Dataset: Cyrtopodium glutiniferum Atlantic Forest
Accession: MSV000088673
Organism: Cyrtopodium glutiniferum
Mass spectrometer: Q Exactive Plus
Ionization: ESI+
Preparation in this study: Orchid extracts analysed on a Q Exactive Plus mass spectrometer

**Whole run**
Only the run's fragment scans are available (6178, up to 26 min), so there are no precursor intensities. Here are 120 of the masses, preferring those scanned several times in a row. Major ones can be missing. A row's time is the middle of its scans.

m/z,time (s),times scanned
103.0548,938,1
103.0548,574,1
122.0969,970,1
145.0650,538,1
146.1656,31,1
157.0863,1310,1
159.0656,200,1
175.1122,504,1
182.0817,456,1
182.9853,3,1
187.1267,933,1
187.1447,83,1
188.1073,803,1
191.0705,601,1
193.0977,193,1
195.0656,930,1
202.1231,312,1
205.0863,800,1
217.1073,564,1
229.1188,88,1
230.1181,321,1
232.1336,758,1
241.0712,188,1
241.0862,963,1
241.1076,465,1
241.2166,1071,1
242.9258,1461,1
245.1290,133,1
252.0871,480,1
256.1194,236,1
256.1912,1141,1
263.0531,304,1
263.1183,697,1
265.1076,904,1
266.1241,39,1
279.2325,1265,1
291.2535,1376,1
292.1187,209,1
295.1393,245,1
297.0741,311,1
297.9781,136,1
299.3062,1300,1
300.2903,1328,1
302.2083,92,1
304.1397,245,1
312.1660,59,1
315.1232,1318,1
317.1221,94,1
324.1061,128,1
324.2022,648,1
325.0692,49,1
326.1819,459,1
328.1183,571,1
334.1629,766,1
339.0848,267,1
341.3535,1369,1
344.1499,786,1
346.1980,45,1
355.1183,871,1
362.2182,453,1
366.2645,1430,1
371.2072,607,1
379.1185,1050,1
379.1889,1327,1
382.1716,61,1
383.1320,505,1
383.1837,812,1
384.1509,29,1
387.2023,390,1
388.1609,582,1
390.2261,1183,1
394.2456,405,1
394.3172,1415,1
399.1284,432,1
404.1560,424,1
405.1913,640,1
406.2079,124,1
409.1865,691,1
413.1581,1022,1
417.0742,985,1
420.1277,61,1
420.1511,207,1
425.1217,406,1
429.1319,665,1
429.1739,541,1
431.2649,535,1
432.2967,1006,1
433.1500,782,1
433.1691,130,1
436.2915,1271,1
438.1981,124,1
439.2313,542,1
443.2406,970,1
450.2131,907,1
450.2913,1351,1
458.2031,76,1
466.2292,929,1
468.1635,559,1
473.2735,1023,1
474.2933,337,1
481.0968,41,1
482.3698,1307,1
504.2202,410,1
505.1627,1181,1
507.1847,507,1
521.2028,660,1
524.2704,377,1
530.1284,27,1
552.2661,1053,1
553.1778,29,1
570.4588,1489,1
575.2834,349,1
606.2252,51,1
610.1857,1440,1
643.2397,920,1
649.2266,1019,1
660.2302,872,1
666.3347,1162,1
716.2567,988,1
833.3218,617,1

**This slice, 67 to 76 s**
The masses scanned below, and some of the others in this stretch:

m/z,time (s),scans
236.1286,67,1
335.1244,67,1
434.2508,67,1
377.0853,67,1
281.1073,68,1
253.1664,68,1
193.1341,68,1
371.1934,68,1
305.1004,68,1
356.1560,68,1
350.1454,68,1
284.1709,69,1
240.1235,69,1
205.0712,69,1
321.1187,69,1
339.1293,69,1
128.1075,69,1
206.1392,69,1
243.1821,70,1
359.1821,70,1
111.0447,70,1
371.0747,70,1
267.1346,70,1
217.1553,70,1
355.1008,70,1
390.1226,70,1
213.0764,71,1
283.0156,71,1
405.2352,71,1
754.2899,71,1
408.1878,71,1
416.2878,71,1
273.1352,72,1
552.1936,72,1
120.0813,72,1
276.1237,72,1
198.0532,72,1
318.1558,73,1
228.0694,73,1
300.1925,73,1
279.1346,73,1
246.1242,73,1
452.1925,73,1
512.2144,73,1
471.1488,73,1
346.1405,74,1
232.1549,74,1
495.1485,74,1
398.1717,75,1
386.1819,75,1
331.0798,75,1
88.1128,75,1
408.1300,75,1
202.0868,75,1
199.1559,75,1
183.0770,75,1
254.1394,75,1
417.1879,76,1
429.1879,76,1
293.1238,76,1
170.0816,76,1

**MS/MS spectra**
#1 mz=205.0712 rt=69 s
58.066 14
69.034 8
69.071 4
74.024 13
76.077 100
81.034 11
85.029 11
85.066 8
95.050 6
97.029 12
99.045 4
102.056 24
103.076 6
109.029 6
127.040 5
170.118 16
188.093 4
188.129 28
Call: Ion formula probably C8H13O6+. Some main peaks are unassigned, so the spectrum may be mixed.

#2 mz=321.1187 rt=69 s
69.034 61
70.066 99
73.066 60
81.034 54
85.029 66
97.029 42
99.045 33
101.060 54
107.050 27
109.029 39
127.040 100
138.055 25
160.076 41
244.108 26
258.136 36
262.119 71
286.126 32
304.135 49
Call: Fragments with one fitting formula: 160.076 C10H10NO+, 138.055 C7H8NO2+, 127.040 C6H7O3+, 109.029 C6H5O2+, 107.050 C7H7O+, 101.060 C5H9O2+, 99.045 C5H7O2+, 97.029 C5H5O2+, 85.029 C4H5O2+, 81.034 C5H5O+, 73.066 C4H9O+. Formula: undetermined. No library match.

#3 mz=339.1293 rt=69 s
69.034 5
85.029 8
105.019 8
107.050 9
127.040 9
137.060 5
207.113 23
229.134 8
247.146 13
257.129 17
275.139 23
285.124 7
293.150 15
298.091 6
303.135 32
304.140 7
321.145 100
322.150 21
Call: The ion is C13H23O10+. Another ion of the same compound would help confirm this.

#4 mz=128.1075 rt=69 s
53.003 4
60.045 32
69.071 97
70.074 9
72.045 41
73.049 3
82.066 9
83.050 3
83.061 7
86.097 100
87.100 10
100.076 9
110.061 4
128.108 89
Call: The ion is C7H14NO+.
Assigned peaks:
  m/z 128.108 precursor
  m/z 100.076 C5H10NO+ loss of C2H4
  m/z 86.097 C5H12N+ loss of C2H2O
  m/z 82.066 C5H8N+ loss of C2H6O
  m/z 72.045 C3H6NO+ loss of C4H8
  m/z 69.071 C5H9+ loss of C2H5NO
  m/z 60.045 C2H6NO+ loss of C5H8

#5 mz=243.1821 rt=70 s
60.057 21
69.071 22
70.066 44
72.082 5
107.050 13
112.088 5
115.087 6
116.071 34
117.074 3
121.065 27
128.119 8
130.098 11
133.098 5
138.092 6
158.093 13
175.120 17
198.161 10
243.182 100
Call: Tentatively CC(C)=CCN=C(N)NCCCC(N)C(=O)O or a related isomer (C11H22N4O2, [M+H]+).
Assigned peaks:
  m/z 243.182 precursor
  m/z 198.161 C10H20N3O+ loss of CH3NO
  m/z 175.120 C6H15N4O2+ loss of C5H8
  m/z 158.093 C6H12N3O2+ loss of C5H11N
  m/z 138.092 C8H12NO+
  m/z 133.098 C5H13N2O2+
  m/z 130.098 C5H12N3O+
  m/z 128.119 C6H14N3+
  m/z 121.065 C8H9O+
  m/z 116.071 C5H10NO2+
  m/z 115.087 C5H11N2O+
  m/z 112.088 C5H10N3+
  m/z 107.050 C7H7O+
  m/z 72.082 C4H10N+
  m/z 70.066 C4H8N+
  m/z 69.071 C5H9+
Possible structures for C11H22N4O2 [M+H]+ (probability):
  0.35 CC(C)=CCN=C(N)NCCCC(N)C(=O)O
  0.03 CC(C)=CCN(CCCC(N)C(=O)O)C(=N)N (in silico)
  0.62 something else

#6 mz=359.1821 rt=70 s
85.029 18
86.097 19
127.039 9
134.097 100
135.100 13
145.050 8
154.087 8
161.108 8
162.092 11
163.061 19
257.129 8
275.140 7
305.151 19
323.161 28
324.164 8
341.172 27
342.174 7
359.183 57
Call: The ion is C16H27N2O7+.
Assigned peaks:
  m/z 359.183 precursor
  m/z 341.172 C16H25N2O6+ loss of H2O
  m/z 323.161 C16H23N2O5+ loss of 2 H2O
  m/z 305.151 C16H21N2O4+ loss of 3 H2O
  m/z 275.140 C15H19N2O3+
  m/z 257.129 C15H17N2O2+
  m/z 163.061 C6H11O5+
  m/z 162.092 C10H12NO+
  m/z 161.108 C10H13N2+
  m/z 154.087 C8H12NO2+
  m/z 145.050 C6H9O4+
  m/z 134.097 C9H12N+
  m/z 127.039 C6H7O3+
  m/z 86.097 C5H12N+
  m/z 85.029 C4H5O2+

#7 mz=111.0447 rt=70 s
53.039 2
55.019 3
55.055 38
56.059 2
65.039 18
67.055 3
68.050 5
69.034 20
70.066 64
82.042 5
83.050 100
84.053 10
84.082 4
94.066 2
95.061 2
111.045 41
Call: Losses from the precursor: CO to 83.050, C2H2O to 69.034, CH2O2 to 65.039. Fragments with one fitting formula: 83.050 C5H7O+. Formula: undetermined. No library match.

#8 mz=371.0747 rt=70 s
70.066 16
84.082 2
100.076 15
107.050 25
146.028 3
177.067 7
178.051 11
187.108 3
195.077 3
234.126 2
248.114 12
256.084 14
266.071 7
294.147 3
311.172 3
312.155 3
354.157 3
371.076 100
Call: Fragments with one fitting formula: 107.050 C7H7O+, 100.076 C5H10NO+, 84.082 C5H10N+. Formula: undetermined. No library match.

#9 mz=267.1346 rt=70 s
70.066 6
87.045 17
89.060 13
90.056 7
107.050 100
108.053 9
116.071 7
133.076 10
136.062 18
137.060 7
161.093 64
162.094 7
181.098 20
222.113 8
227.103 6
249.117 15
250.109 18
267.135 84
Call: C13H19N2O4+; most likely C13H18N2O4 as [M+H]+. No structure assigned.
Assigned peaks:
  m/z 267.135 precursor
  m/z 250.109 C13H16NO4+ loss of NH3
  m/z 181.098 C9H13N2O2+ loss of C4H6O2
  m/z 161.093 C6H13N2O3+
  m/z 137.060 C8H9O2+
  m/z 136.062 C4H10NO4+
  m/z 133.076 C8H9N2+
  m/z 116.071 C5H10NO2+
  m/z 107.050 C7H7O+
  m/z 90.056 C3H8NO2+
  m/z 89.060 C4H9O2+
  m/z 87.045 C4H7O2+
  m/z 70.066 C4H8N+

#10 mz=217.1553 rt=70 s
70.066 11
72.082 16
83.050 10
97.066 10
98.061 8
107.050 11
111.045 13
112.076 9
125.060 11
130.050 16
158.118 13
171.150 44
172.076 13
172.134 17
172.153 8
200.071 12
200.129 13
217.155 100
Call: C10H21N2O3+; most likely C10H20N2O3 as [M+H]+. No structure assigned.
Assigned peaks:
  m/z 217.155 precursor
  m/z 200.129 C10H18NO3+ loss of NH3
  m/z 172.134 C9H18NO2+ loss of CH3NO
  m/z 171.150 C9H19N2O+ loss of CH2O2
  m/z 158.118 C8H16NO2+ loss of C2H5NO
  m/z 130.050 C5H8NO3+ loss of C5H13N
  m/z 125.060 C7H9O2+
  m/z 112.076 C6H10NO+
  m/z 111.045 C6H7O2+
  m/z 107.050 C7H7O+
  m/z 98.061 C5H8NO+
  m/z 97.066 C6H9O+
  m/z 83.050 C5H7O+
  m/z 72.082 C4H10N+
  m/z 70.066 C4H8N+
Possible structures for C10H20N2O3 [M+H]+ (probability):
  0.07 6-(4-aminobutylamino)-6-oxohexanoic acid, NCCCCNC(=O)CCCCC(=O)O (in silico)
  0.03 5-(4-aminobutylamino)-3-methyl-5-oxopentanoic acid, CC(CC(=O)O)CC(=O)NCCCCN
  0.90 something else

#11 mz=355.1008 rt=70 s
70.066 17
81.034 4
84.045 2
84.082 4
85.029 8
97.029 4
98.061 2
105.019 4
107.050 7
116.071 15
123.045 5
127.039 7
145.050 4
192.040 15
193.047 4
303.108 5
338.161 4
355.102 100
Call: Losses from the precursor: C6H10O5 to 193.047. Fragments with one fitting formula: 145.050 C6H9O4+, 127.039 C6H7O3+, 123.045 C7H7O2+, 116.071 C5H10NO2+, 107.050 C7H7O+, 105.019 C3H5O4+, 98.061 C5H8NO+, 97.029 C5H5O2+, 85.029 C4H5O2+, 84.082 C5H10N+, 84.045 C4H6NO+, 81.034 C5H5O+. Possible markers: 84.082 (lysine or pipecolate immonium). Formula: undetermined. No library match.

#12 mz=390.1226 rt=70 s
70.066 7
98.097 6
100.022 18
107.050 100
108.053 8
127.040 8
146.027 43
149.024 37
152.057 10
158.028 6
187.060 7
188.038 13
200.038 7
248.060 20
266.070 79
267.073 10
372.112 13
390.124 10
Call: C16H24NO8S+; most likely C16H23NO8S as [M+H]+. No structure assigned.
Assigned peaks:
  m/z 390.124 precursor
  m/z 372.112 C16H22NO7S+ loss of H2O
  m/z 266.070 C9H16NO6S+
  m/z 248.060 C9H14NO5S+
  m/z 200.038 C8H10NO3S+
  m/z 188.038 C7H10NO3S+
  m/z 187.060 C8H11O5+
  m/z 158.028 C6H8NO2S+
  m/z 149.024 C8H5O3+
  m/z 146.027 C5H8NO2S+
  m/z 127.040 C6H7O3+
  m/z 107.050 C7H7O+
  m/z 100.022 C4H6NS+
  m/z 98.097 C6H12N+
  m/z 70.066 C4H8N+

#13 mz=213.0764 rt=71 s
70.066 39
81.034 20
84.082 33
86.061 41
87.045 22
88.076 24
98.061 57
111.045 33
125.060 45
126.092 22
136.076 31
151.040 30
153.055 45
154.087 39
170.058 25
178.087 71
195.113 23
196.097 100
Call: Losses from the precursor: C2H4O2 to 153.055, C5H8O4 to 81.034. Fragments with one fitting formula: 153.055 C8H9O3+, 136.076 C8H10NO+, 125.060 C7H9O2+, 111.045 C6H7O2+, 87.045 C4H7O2+, 81.034 C5H5O+. Possible markers: 136.076 (tyrosine immonium). Formula: undetermined. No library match.

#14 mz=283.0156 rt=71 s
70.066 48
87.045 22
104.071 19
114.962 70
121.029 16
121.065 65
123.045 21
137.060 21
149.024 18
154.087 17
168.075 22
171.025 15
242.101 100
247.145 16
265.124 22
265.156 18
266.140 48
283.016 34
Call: Formula: undetermined. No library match.

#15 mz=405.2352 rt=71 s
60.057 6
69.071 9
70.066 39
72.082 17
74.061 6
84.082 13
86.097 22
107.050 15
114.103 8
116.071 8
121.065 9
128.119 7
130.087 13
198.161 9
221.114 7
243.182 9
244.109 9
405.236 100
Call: Losses from the precursor: C6H10O5 to 243.182. Fragments with one fitting formula: 130.087 C6H12NO2+, 128.119 C6H14N3+, 121.065 C8H9O+, 116.071 C5H10NO2+, 114.103 C5H12N3+, 107.050 C7H7O+, 86.097 C5H12N+, 84.082 C5H10N+, 74.061 C3H8NO+, 70.066 C4H8N+. Possible markers: 86.097 (leucine or isoleucine immonium), 84.082 (lysine or pipecolate immonium), 70.066 (proline immonium). Formula: undetermined. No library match.

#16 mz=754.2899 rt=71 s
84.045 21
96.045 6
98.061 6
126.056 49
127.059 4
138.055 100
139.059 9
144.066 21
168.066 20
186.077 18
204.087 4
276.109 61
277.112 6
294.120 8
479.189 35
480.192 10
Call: Tentatively CC(=O)NC1C(OC2C(CO)OC(O)C(NC(C)=O)C2OC(C)C(=O)O)OC(CO)C(OC2OC(CO)C(O)C(OC(C)C(=O)O)C2NC(C)=O)C1O or a related isomer (C30H49N3O20, [M+H-H2O]+).
Assigned peaks:
  m/z 479.189 C19H31N2O12+
  m/z 294.120 C11H20NO8+
  m/z 276.109 C11H18NO7+
  m/z 186.077 C8H12NO4+
  m/z 168.066 C8H10NO3+
  m/z 144.066 C6H10NO3+
  m/z 138.055 C7H8NO2+
  m/z 126.056 C6H8NO2+
  m/z 98.061 C5H8NO+
  m/z 96.045 C5H6NO+
  m/z 84.045 C4H6NO+
Possible structures for C30H49N3O20 [M+H-H2O]+ (probability):
  0.12 CC(=O)NC1C(OC2C(CO)OC(O)C(NC(C)=O)C2OC(C)C(=O)O)OC(CO)C(OC2OC(CO)C(O)C(OC(C)C(=O)O)C2NC(C)=O)C1O
  0.88 something else

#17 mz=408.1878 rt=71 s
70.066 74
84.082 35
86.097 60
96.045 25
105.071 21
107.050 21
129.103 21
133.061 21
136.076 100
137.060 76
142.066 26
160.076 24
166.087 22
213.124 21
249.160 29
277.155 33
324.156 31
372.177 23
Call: Ion formula probably C17H30NO10+. A better scan would help confirm this.
Assigned peaks:
  m/z 166.087 C9H12NO2+
  m/z 160.076 C10H10NO+
  m/z 137.060 C8H9O2+
  m/z 107.050 C7H7O+
  m/z 105.071 C8H9+

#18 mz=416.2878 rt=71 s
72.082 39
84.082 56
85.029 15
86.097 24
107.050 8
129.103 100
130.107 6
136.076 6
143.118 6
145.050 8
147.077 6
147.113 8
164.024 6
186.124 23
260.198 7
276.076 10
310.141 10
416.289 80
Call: Fragments with one fitting formula: 147.077 C5H11N2O3+, 145.050 C6H9O4+, 143.118 C7H15N2O+, 136.076 C8H10NO+, 129.103 C6H13N2O+, 107.050 C7H7O+, 86.097 C5H12N+, 85.029 C4H5O2+, 84.082 C5H10N+. Possible markers: 86.097 (leucine or isoleucine immonium), 84.082 (lysine or pipecolate immonium). Formula: undetermined. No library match.

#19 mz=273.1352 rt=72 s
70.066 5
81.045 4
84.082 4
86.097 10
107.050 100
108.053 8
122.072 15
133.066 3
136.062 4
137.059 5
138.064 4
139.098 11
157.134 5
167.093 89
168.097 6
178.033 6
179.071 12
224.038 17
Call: Tentative formulas, best first: C14H17N4O2+ 0.80. The first would be C14H16N4O2 as [M+H]+. Under C14H17N4O2+: fragment formulas: 167.093 C7H11N4O+, 139.098 C6H11N4+, 122.072 C6H8N3+, 107.050 C7H7O+, 86.097 C5H12N+, 84.082 C5H10N+, 70.066 C4H8N+. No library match.

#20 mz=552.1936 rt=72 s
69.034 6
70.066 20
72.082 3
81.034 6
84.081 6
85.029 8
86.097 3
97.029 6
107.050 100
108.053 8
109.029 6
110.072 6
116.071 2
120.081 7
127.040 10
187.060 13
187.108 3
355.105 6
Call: C22H34NO15+; most likely C22H30O15 as [M+NH4]+. No structure assigned.
Assigned peaks:
  m/z 355.105 C16H19O9+
  m/z 187.060 C8H11O5+
  m/z 127.040 C6H7O3+
  m/z 109.029 C6H5O2+
  m/z 107.050 C7H7O+
  m/z 97.029 C5H5O2+
  m/z 85.029 C4H5O2+
  m/z 81.034 C5H5O+
  m/z 69.034 C4H5O+

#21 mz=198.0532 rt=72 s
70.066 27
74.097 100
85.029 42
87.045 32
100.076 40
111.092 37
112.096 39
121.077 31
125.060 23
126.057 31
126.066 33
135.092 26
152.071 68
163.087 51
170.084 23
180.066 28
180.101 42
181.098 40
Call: The ion is C10H9NNaO2+. Another ion of the same compound would help confirm this. Some main peaks are unassigned, so the spectrum may be mixed.

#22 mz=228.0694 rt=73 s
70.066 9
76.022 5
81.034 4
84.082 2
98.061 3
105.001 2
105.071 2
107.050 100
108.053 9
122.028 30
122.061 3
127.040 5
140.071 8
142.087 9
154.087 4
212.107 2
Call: C10H14NO3S+; most likely C10H13NO3S as [M+H]+. No structure assigned. Class: Carboxylic acids and derivatives.
Assigned peaks:
  m/z 142.087 C7H12NO2+ loss of C3H2OS
  m/z 140.071 C7H10NO2+ loss of C3H4OS
  m/z 127.040 C6H7O3+
  m/z 122.028 C3H8NO2S+
  m/z 107.050 C7H7O+
  m/z 76.022 C2H6NS+
  m/z 70.066 C4H8N+
Possible structures for C10H13NO3S [M+H]+ (probability):
  0.11 2-[(2-hydroxyphenyl)methylamino]-3-sulfanylpropanoic acid, O=C(O)C(CS)NCc1ccccc1O
  0.89 something else

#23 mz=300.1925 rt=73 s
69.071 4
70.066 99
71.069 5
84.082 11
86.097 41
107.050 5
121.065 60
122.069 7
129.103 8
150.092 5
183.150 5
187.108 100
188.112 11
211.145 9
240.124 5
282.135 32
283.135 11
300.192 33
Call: C14H26N3O4+; most likely C14H25N3O4 as [M+H]+. No structure assigned.
Assigned peaks:
  m/z 300.192 precursor
  m/z 240.124 C12H18NO4+ loss of C2H8N2
  m/z 211.145 C11H19N2O2+ loss of C3H7NO2
  m/z 187.108 C8H15N2O3+
  m/z 183.150 C10H19N2O+
  m/z 150.092 C9H12NO+
  m/z 129.103 C6H13N2O+
  m/z 121.065 C8H9O+
  m/z 107.050 C7H7O+
  m/z 86.097 C5H12N+
  m/z 84.082 C5H10N+
  m/z 70.066 C4H8N+

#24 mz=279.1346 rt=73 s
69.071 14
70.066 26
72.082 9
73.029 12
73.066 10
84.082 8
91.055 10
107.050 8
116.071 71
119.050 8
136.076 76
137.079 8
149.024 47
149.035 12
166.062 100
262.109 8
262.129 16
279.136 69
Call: Ion formula probably C14H19N2O4+.
Assigned peaks:
  m/z 279.136 precursor
  m/z 262.109 C14H16NO4+ loss of NH3
  m/z 149.035 C7H5N2O2+
  m/z 149.024 C8H5O3+
  m/z 136.076 C8H10NO+
  m/z 119.050 C8H7O+
  m/z 116.071 C5H10NO2+
  m/z 107.050 C7H7O+
  m/z 91.055 C7H7+
  m/z 84.082 C5H10N+
  m/z 73.066 C4H9O+
  m/z 73.029 C3H5O2+
  m/z 72.082 C4H10N+
  m/z 70.066 C4H8N+
  m/z 69.071 C5H9+

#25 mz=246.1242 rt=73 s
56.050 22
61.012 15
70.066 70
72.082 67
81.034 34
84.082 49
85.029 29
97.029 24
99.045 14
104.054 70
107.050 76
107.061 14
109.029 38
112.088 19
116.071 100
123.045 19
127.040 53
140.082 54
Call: Ion formula probably C13H16N3O2+.
Assigned peaks:
  m/z 140.082 C6H10N3O+
  m/z 123.045 C7H7O2+
  m/z 116.071 C5H10NO2+
  m/z 112.088 C5H10N3+
  m/z 109.029 C6H5O2+
  m/z 107.061 C6H7N2+
  m/z 107.050 C7H7O+
  m/z 99.045 C5H7O2+
  m/z 97.029 C5H5O2+
  m/z 85.029 C4H5O2+
  m/z 84.082 C5H10N+
  m/z 81.034 C5H5O+
  m/z 72.082 C4H10N+
  m/z 70.066 C4H8N+
  m/z 56.050 C3H6N+

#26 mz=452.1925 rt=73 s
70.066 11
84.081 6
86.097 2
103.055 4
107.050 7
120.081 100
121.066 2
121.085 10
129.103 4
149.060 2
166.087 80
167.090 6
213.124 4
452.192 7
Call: Ion formula probably C22H30NO9+.
Assigned peaks:
  m/z 452.192 precursor
  m/z 166.087 C9H12NO2+
  m/z 120.081 C8H10N+
  m/z 107.050 C7H7O+
  m/z 84.081 C5H10N+
  m/z 70.066 C4H8N+

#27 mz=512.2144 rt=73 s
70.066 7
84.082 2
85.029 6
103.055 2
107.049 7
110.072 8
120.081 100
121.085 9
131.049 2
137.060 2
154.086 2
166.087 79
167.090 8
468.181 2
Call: Fragments with one fitting formula: 120.081 C8H10N+, 110.072 C5H8N3+, 107.049 C7H7O+, 85.029 C4H5O2+, 70.066 C4H8N+. Possible markers: 120.081 (phenylalanine immonium). Formula: undetermined. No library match.

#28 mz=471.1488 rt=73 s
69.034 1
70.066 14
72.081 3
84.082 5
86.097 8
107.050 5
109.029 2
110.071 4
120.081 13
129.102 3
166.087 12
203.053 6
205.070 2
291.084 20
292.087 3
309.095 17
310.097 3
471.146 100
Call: Fragments with one fitting formula: 120.081 C8H10N+, 110.071 C5H8N3+, 109.029 C6H5O2+, 107.050 C7H7O+, 86.097 C5H12N+, 84.082 C5H10N+, 72.081 C4H10N+, 69.034 C4H5O+. Possible markers: 120.081 (phenylalanine immonium), 110.071 (histidine immonium), 86.097 (leucine or isoleucine immonium). Formula: undetermined. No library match.

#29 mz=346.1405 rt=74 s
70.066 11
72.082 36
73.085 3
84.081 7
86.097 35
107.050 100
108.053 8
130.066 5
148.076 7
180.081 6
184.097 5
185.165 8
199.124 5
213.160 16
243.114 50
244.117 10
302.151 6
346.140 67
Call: Tentative formulas, best first: C17H20N3O5+ 0.81. The first would be C17H19N3O5 as [M+H]+. Under C17H20N3O5+: fragment formulas: 302.151 C16H20N3O3+, 243.114 C14H15N2O2+, 199.124 C13H15N2+, 184.097 C9H14NO3+, 180.081 C13H10N+, 148.076 C9H10NO+, 130.066 C9H8N+, 107.050 C7H7O+, 86.097 C5H12N+, 84.081 C5H10N+, 72.082 C4H10N+, 70.066 C4H8N+. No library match.

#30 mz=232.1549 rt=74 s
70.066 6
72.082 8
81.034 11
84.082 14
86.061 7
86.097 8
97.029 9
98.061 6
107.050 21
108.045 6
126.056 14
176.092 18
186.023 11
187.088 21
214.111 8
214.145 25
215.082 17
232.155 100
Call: Ion formula probably C11H22NO4+.
Assigned peaks:
  m/z 232.155 precursor
  m/z 214.145 C11H20NO3+ loss of H2O
  m/z 176.092 C7H14NO4+ loss of C4H8
  m/z 126.056 C6H8NO2+
  m/z 108.045 C6H6NO+
  m/z 107.050 C7H7O+
  m/z 98.061 C5H8NO+
  m/z 97.029 C5H5O2+
  m/z 86.097 C5H12N+
  m/z 86.061 C4H8NO+
  m/z 84.082 C5H10N+
  m/z 81.034 C5H5O+
  m/z 72.082 C4H10N+
  m/z 70.066 C4H8N+

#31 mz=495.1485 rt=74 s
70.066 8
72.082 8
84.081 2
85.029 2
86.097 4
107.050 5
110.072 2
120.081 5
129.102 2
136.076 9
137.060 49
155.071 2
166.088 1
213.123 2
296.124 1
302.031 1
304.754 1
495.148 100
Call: Fragments with one fitting formula: 136.076 C8H10NO+, 120.081 C8H10N+, 110.072 C5H8N3+, 107.050 C7H7O+, 86.097 C5H12N+, 72.082 C4H10N+, 70.066 C4H8N+. Possible markers: 136.076 (tyrosine immonium), 70.066 (proline immonium). Formula: undetermined. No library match.

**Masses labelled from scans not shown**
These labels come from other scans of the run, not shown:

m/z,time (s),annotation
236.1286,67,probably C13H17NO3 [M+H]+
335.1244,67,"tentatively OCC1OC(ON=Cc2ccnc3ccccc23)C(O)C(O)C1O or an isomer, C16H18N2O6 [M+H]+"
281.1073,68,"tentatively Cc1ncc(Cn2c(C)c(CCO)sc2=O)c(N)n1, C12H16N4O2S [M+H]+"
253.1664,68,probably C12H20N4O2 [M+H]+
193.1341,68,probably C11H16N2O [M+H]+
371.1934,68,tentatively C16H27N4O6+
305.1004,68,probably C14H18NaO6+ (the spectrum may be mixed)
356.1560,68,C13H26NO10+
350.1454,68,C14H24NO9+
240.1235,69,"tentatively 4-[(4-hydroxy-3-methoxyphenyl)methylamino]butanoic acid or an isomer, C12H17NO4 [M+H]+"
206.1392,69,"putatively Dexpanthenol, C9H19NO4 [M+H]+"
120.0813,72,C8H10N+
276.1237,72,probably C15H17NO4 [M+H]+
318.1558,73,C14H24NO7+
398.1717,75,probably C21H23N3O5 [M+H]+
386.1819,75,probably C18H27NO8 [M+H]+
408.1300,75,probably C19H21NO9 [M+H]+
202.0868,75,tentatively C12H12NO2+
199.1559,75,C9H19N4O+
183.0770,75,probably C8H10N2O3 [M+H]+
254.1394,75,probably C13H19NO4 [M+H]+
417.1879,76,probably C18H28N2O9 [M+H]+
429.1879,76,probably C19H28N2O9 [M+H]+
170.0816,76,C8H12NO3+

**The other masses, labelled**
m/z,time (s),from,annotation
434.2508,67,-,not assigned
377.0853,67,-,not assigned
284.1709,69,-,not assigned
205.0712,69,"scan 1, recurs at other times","tentatively C8H13O6+ (the spectrum may be mixed) (perhaps background, or a peak's tail)"
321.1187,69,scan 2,not assigned
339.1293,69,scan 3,probably C13H23O10+
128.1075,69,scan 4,C7H14NO+
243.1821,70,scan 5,"tentatively CC(C)=CCN=C(N)NCCCC(N)C(=O)O or an isomer, C11H22N4O2 [M+H]+"
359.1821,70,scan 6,C16H27N2O7+
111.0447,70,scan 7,not assigned
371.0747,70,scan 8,not assigned
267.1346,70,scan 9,probably C13H18N2O4 [M+H]+
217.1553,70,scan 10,probably C10H20N2O3 [M+H]+
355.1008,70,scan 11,not assigned
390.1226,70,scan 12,probably C16H23NO8S [M+H]+
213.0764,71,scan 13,not assigned
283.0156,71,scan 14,not assigned
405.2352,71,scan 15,not assigned
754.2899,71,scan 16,"tentatively CC(=O)NC1C(OC2C(CO)OC(O)C(NC(C)=O)C2OC(C)C(=O)O)OC(CO)C(OC2OC(CO)C(O)C(OC(C)C(=O)O)C2NC(C)=O)C1O or an isomer, C30H49N3O20 [M+H-H2O]+"
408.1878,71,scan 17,tentatively C17H30NO10+
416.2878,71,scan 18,not assigned
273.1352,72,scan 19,not assigned
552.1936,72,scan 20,probably C22H30O15 [M+NH4]+
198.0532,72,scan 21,probably C10H9NNaO2+ (the spectrum may be mixed)
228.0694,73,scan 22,probably C10H13NO3S [M+H]+
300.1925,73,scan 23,probably C14H25N3O4 [M+H]+
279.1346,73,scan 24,tentatively C14H19N2O4+
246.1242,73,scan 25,tentatively C13H16N3O2+
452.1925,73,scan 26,tentatively C22H30NO9+
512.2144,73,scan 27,not assigned
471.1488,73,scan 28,not assigned
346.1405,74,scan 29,not assigned
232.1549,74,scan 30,tentatively C11H22NO4+
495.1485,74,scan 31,not assigned
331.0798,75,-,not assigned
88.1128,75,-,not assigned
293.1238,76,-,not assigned